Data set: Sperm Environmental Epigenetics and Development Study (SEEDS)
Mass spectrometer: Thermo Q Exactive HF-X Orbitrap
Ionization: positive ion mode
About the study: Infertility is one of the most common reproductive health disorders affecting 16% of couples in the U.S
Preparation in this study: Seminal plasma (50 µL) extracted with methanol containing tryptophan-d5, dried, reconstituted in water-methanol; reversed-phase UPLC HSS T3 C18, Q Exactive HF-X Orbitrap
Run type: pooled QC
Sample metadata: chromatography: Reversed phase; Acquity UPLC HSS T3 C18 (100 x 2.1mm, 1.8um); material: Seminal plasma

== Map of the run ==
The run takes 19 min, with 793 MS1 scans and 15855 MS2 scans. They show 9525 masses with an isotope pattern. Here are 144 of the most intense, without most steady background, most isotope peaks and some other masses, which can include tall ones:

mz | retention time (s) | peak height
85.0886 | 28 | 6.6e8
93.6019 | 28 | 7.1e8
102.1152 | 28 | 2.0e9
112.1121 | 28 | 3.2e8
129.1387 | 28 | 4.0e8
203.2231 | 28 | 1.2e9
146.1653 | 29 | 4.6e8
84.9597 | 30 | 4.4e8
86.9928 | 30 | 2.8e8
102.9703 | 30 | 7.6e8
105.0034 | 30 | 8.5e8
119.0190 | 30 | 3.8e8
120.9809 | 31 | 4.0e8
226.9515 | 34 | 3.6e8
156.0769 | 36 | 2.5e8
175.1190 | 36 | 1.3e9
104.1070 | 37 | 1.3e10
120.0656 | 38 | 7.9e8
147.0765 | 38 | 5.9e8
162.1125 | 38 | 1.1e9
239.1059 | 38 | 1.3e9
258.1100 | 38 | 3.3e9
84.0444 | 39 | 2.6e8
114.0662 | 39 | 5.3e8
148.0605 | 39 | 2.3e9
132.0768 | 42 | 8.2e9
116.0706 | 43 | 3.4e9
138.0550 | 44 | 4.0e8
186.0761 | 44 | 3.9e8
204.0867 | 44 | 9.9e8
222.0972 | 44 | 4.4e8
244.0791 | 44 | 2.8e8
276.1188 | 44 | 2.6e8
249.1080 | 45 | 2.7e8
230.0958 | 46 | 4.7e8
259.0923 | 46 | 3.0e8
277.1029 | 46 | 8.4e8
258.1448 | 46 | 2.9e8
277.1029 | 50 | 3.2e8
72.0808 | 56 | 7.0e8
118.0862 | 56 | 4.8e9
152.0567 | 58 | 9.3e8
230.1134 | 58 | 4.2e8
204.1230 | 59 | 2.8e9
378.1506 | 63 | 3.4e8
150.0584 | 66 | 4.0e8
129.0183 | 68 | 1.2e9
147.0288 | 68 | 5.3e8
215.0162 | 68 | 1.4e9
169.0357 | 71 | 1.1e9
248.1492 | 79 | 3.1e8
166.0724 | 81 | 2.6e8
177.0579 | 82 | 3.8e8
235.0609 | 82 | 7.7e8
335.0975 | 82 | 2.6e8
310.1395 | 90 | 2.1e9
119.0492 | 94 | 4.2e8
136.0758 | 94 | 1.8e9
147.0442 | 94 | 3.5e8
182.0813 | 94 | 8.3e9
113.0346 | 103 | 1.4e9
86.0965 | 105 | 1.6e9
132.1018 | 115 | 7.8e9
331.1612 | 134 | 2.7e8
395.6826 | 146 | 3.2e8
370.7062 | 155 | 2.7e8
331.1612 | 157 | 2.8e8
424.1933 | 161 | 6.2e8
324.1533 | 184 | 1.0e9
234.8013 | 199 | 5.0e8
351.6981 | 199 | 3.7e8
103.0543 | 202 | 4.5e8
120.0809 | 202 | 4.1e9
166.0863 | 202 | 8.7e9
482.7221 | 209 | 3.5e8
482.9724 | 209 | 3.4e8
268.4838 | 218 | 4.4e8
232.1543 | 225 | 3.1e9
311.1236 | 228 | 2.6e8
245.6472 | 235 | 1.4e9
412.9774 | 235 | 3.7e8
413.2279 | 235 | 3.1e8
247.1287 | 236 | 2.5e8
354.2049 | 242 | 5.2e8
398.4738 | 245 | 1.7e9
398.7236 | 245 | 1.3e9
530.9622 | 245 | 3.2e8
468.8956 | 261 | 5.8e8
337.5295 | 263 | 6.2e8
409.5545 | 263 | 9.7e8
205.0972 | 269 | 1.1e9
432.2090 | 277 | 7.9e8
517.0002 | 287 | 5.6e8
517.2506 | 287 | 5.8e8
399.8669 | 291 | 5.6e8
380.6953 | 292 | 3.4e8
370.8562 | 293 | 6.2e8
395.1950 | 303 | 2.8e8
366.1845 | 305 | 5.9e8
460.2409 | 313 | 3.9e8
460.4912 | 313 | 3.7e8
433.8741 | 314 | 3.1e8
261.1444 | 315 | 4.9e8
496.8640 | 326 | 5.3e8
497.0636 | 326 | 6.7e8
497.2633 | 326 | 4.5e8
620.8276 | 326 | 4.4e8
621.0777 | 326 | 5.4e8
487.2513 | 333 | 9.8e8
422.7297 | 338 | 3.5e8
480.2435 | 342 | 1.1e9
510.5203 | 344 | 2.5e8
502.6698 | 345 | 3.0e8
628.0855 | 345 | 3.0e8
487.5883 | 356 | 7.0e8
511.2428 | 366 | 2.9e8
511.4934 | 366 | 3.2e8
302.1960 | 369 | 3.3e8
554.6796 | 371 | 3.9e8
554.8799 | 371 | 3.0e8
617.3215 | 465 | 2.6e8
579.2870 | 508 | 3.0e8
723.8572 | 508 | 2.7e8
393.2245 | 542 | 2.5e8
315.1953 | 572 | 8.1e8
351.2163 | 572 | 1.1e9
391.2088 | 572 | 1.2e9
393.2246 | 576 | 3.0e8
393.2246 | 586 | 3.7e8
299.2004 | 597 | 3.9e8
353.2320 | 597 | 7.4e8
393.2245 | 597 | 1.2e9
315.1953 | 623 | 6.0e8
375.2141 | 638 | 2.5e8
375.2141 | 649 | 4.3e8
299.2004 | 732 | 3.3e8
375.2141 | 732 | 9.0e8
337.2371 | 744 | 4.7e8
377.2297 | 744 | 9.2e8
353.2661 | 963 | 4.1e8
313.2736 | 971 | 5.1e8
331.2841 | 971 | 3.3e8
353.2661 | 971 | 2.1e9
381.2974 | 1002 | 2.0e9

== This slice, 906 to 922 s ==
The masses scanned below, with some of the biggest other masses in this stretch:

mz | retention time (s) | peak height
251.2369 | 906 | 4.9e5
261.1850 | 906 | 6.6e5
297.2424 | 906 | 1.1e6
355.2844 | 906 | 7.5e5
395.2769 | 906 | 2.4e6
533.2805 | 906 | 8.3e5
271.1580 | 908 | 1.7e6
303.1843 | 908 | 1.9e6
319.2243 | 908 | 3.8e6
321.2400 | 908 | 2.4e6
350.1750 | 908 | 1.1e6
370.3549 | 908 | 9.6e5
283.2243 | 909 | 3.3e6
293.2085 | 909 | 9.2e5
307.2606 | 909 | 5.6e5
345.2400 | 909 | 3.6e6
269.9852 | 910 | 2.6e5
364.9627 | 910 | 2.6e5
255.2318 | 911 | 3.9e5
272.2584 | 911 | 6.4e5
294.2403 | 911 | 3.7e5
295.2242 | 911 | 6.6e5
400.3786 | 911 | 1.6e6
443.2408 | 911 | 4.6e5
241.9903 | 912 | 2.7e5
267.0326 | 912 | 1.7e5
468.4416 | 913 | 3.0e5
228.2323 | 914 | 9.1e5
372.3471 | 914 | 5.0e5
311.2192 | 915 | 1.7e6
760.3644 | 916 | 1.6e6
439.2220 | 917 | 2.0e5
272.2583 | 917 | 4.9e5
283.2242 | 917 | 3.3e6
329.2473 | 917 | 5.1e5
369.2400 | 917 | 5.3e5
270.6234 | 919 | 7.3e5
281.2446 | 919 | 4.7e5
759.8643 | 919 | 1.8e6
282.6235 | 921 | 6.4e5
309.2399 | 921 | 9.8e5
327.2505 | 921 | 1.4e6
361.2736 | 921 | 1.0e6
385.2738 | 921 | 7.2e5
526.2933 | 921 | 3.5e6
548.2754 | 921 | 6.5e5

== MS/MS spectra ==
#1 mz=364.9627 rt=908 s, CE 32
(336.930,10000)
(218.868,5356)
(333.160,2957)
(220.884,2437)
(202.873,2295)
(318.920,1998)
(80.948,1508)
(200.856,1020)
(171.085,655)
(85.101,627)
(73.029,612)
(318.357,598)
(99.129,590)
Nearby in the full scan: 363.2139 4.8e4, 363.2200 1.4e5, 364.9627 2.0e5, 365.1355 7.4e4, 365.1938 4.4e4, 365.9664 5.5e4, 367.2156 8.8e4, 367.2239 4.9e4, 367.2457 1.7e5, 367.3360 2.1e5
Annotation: Reads as inorganic or metal-containing ion.

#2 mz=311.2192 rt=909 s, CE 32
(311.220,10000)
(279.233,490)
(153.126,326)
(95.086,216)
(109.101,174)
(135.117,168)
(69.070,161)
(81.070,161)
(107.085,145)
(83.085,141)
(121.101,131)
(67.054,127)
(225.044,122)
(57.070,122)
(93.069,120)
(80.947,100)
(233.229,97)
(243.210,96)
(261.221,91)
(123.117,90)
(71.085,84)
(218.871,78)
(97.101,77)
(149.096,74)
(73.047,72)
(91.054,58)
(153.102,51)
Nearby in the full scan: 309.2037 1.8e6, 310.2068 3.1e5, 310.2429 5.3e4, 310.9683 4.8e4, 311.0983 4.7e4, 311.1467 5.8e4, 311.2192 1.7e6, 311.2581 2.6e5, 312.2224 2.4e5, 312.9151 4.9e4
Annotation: Tentative composition C16H32NaO4+. This scan alone may not settle the call.
Peak formulas, by exact mass:
- 57.070 C4H9+
- 67.054 C5H7+
- 69.070 C5H9+
- 71.085 C5H11+
- 81.070 C6H9+
- 83.085 C6H11+
- 91.054 C7H7+
- 93.069 C7H9+
- 95.086 C7H11+
- 97.101 C7H13+
- 107.085 C8H11+
- 109.101 C8H13+
- 121.101 C9H13+
- 123.117 C9H15+
- 135.117 C10H15+
- 149.096 C10H13O+
- 311.220 C16H32NaO4+ (precursor)

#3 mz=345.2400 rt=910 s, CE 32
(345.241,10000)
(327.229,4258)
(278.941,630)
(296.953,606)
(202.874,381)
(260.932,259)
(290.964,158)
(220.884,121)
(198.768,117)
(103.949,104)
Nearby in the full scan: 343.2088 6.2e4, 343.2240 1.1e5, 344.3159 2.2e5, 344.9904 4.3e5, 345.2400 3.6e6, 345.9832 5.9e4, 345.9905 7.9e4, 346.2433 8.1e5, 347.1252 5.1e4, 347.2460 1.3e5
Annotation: Ranked ion formulas (unconfirmed): C20H34NaO3+, score 0.20. Mass differences fit H2O to 327.229.

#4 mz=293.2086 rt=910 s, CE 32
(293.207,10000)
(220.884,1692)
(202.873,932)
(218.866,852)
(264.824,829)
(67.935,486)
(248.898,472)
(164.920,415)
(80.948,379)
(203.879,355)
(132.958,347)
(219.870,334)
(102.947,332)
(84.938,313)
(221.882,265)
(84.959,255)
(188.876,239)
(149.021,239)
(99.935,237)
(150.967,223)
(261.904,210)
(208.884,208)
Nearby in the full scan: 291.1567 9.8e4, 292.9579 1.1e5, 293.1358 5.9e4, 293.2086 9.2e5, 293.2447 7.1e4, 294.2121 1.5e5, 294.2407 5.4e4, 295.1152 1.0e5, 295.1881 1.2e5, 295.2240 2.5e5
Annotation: Reads as inorganic or metal-containing ion.

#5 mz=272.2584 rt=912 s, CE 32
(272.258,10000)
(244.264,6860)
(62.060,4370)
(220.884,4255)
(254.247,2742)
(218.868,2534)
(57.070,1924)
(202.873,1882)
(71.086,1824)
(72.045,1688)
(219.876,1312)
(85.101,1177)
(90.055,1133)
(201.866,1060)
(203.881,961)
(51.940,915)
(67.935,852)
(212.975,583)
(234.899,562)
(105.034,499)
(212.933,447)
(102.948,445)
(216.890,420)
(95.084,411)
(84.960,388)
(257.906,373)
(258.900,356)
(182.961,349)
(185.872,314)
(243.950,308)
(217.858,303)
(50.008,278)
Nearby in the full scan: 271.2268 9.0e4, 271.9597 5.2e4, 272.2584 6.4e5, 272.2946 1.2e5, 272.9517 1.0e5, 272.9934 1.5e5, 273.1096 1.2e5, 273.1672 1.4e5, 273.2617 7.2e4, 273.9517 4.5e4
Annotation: [M+H]+ of NAE 14:0, C16H33NO2 (rule-based lipid annotation).
Peak formulas, by exact mass:
- 57.070 C4H9+
- 62.060 C2H8NO+
- 71.086 C5H11+
- 72.045 C3H6NO+
- 85.101 C6H13+
- 90.055 C3H8NO2+
- 244.264 C15H34NO+ loss of CO
- 272.258 C16H34NO2+ (precursor)

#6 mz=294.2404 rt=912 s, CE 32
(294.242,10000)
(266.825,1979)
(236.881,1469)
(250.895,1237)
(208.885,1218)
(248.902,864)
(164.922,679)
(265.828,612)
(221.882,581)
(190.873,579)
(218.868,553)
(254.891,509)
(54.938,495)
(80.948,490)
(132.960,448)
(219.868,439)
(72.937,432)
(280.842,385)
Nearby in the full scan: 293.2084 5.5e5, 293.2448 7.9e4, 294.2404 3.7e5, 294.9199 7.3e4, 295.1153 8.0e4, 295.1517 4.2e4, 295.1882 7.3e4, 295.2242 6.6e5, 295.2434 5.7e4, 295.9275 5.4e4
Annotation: Comes out with scan 5, and the two masses fit one molecule, C16H33NO2, as [M+H]+ there and [M+Na]+ here. So this ion is probably C16H33NNaO2+.

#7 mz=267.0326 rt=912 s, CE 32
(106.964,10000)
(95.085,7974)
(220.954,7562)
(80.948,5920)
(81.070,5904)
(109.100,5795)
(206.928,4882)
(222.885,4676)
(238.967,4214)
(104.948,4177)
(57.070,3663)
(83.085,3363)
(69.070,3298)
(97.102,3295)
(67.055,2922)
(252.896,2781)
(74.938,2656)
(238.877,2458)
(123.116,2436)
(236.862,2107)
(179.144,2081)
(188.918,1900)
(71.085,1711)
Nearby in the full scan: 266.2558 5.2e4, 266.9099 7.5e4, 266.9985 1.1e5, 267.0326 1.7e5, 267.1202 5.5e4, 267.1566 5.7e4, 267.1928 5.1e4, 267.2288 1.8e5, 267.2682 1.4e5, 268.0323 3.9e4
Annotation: Fragments with one fitting formula: 81.070 C6H9+, 67.055 C5H7+, 57.070 C4H9+. The spectrum may be mixed.

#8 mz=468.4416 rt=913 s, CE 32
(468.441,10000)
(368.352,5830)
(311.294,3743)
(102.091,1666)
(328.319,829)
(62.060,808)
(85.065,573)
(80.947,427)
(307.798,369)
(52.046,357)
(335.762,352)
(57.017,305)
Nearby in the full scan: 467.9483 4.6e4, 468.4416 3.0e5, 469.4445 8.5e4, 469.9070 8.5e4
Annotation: Likely CCCCCCCCCCCCCCCCCC(=O)OCCN1C(C)(C)CC(O)CC1(C)C or a close isomer (C29H57NO3, [M+H]+). Likely class: Fatty Acyls.
Peak formulas, by exact mass:
- 62.060 C2H8NO+
- 85.065 C5H9O+
- 102.091 C5H12NO+
- 311.294 C20H39O2+
- 368.352 C23H46NO2+
- 468.441 C29H58NO3+ (precursor)

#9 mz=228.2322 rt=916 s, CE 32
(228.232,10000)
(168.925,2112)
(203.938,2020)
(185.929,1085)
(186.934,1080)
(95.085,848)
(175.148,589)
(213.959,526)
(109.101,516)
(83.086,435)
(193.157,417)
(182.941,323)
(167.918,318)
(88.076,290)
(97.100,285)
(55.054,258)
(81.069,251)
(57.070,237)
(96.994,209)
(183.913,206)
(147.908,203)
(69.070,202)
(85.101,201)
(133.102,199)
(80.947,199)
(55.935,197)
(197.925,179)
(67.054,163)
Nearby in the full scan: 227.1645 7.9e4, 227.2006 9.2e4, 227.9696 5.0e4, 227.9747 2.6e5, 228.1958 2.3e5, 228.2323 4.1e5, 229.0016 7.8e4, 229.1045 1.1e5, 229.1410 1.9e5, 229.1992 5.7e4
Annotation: Composition C14H30NO+; not identified further. This scan alone may not settle the call. The spectrum may be mixed.

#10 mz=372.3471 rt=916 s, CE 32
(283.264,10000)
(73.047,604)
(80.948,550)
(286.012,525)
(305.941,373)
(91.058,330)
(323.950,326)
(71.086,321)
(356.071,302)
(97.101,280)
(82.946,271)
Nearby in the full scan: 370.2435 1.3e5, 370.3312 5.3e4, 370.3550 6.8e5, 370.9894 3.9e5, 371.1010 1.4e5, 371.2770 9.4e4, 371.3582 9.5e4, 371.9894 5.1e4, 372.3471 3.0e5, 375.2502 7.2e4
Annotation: Tentative composition C22H46NO3+. This ion alone may not settle the call.
Peak formulas, by exact mass:
- 283.264 C18H35O2+ loss of C4H11NO

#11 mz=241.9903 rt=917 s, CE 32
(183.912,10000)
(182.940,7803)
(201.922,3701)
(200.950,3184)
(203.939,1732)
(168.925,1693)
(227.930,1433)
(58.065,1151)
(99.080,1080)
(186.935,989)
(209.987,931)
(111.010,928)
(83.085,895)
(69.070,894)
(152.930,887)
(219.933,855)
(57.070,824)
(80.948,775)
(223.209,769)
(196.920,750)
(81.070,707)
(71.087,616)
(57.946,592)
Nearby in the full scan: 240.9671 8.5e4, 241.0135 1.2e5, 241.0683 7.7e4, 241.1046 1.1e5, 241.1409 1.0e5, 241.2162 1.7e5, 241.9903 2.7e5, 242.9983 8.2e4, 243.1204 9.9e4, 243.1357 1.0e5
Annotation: Reads as inorganic or metal-containing ion.

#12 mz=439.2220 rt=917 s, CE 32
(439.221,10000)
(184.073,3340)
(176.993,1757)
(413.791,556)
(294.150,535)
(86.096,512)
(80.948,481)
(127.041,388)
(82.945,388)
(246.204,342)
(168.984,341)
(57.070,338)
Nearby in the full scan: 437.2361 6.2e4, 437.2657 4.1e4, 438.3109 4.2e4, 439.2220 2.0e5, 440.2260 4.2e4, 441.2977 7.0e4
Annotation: Fragments with one fitting formula: 86.096 C5H12N+, 57.070 C4H9+.

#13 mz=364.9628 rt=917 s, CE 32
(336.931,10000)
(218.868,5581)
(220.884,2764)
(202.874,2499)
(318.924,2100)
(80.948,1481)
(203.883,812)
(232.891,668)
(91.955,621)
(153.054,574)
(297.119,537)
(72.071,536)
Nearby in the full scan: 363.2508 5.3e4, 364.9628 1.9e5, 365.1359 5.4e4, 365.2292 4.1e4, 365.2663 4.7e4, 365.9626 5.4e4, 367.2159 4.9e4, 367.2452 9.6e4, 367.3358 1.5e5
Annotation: Reads as inorganic or metal-containing ion.

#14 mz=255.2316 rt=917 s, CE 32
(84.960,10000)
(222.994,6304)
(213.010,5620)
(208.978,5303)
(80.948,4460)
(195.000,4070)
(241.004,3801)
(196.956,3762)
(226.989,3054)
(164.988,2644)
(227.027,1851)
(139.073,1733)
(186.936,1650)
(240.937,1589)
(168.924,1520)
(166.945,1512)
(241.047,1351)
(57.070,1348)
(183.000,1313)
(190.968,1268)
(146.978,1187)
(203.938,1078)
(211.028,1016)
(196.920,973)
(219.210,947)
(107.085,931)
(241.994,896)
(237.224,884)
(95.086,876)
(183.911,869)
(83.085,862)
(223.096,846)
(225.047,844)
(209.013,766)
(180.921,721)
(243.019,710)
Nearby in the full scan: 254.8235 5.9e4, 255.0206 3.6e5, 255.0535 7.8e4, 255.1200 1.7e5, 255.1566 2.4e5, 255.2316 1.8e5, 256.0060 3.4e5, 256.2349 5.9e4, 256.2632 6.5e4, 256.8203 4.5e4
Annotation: Fragments with one fitting formula: 95.086 C7H11+, 83.085 C6H11+, 57.070 C4H9+. The spectrum may be mixed.

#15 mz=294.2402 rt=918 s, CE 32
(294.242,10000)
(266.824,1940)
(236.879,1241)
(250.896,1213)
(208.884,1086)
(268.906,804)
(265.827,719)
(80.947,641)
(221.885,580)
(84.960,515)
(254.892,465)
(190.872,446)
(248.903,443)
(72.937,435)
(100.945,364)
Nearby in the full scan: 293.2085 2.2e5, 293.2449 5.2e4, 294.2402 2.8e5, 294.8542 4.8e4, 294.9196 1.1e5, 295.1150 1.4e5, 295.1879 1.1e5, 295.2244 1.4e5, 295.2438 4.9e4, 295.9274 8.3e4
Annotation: Comes out with scan 5, and together they fit one molecule, C16H33NO2, as [M+H]+ there and [M+Na]+ here. The ion is then C16H33NNaO2+.

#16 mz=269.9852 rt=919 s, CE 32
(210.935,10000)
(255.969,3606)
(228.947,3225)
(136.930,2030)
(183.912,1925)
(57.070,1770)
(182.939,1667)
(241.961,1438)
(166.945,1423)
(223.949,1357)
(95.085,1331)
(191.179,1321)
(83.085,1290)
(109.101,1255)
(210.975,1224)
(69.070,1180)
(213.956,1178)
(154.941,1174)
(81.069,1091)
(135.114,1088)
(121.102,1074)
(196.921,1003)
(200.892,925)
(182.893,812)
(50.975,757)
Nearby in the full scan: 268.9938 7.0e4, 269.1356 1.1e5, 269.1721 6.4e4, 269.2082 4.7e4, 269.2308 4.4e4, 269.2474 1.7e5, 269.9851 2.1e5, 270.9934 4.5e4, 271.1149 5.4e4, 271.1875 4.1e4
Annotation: Reads as iron adduct ion (FeC6H14O6S+).

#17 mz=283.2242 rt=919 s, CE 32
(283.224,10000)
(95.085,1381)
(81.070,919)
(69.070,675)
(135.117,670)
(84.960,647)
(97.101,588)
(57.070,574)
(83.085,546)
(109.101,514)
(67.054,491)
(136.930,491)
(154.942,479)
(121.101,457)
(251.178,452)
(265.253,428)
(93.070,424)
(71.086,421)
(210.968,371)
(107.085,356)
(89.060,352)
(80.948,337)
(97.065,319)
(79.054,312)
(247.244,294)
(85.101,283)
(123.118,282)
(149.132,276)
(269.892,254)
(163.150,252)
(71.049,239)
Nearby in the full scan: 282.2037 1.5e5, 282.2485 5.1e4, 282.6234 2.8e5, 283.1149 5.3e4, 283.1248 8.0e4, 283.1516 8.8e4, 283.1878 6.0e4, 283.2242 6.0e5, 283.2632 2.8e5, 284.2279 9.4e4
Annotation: Fragments with one fitting formula: 89.060 C4H9O2+, 85.101 C6H13+, 83.085 C6H11+, 81.070 C6H9+, 79.054 C6H7+, 71.086 C5H11+, 71.049 C4H7O+, 69.070 C5H9+, 67.054 C5H7+, 57.070 C4H9+. Often a marker: 89.060 (polyethylene glycol unit); isomers are possible. The spectrum may be mixed.

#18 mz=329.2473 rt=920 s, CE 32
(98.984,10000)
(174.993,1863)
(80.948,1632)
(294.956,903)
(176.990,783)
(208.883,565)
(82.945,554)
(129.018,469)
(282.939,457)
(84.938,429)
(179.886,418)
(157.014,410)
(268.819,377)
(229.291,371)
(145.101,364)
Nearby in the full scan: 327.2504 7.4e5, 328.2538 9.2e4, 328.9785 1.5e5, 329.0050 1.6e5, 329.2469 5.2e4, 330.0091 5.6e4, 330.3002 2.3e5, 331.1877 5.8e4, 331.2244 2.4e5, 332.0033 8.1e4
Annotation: Composition C22H33O2+; not identified further. This scan alone may not settle the call. Much of the strong signal is not assigned to this ion. The spectrum may be mixed.

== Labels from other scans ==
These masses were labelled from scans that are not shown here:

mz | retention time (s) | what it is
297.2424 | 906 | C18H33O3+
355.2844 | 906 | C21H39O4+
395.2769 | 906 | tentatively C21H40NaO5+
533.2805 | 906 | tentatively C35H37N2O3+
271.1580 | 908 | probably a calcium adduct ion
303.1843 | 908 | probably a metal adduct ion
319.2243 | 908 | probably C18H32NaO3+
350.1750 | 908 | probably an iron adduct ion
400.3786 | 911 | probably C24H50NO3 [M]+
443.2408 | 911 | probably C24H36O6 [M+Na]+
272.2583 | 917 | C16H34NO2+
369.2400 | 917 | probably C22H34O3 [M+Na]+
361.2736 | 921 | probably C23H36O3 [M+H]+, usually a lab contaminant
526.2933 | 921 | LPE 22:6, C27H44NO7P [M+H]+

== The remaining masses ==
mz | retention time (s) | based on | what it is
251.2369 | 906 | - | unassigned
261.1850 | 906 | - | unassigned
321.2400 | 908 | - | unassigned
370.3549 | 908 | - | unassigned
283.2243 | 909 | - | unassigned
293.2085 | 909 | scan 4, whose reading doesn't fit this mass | unassigned
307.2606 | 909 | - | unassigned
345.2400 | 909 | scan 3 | unassigned
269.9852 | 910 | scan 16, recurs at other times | probably an iron adduct ion (perhaps background, or a peak's tail)
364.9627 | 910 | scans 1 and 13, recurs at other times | probably an inorganic or metal-containing ion (perhaps background, or a peak's tail)
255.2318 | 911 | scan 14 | unassigned
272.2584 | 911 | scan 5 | NAE 14:0, C16H33NO2 [M+H]+
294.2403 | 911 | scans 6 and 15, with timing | probably [M+Na]+ of the molecule that gives 272.2584 (NAE 14:0)
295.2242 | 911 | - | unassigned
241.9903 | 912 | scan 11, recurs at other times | probably an inorganic or metal-containing ion (perhaps background, or a peak's tail)
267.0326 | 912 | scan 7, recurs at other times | unassigned (perhaps background, or a peak's tail)
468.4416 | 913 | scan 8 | likely CCCCCCCCCCCCCCCCCC(=O)OCCN1C(C)(C)CC(O)CC1(C)C or an isomer, C29H57NO3 [M+H]+, usually a lab contaminant
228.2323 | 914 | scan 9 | probably C14H30NO+ (the spectrum may be mixed)
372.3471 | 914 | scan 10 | tentatively C22H46NO3+
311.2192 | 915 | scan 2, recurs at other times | tentatively C16H32NaO4+ (perhaps background, or a peak's tail)
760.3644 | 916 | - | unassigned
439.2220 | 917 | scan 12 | unassigned
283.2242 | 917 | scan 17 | unassigned
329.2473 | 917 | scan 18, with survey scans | probably an isotope peak of 327.2505, and not the ion that its scan alone suggests
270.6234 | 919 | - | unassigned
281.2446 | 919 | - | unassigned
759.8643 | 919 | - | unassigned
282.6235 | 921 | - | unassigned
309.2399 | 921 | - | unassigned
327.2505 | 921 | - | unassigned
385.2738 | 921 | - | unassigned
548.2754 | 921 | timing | probably [M+Na]+ of the molecule that gives 526.2933 (LPE 22:6)

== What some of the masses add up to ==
- At 911 s, 2 masses probably come from one molecule, NAE 14:0 (C16H33NO2): 272.2584 [M+H]+ and 294.2403 [M+Na]+.
- At 921 s, 2 masses probably come from one molecule, LPE 22:6 (C27H44NO7P): 526.2933 [M+H]+ and 548.2754 [M+Na]+.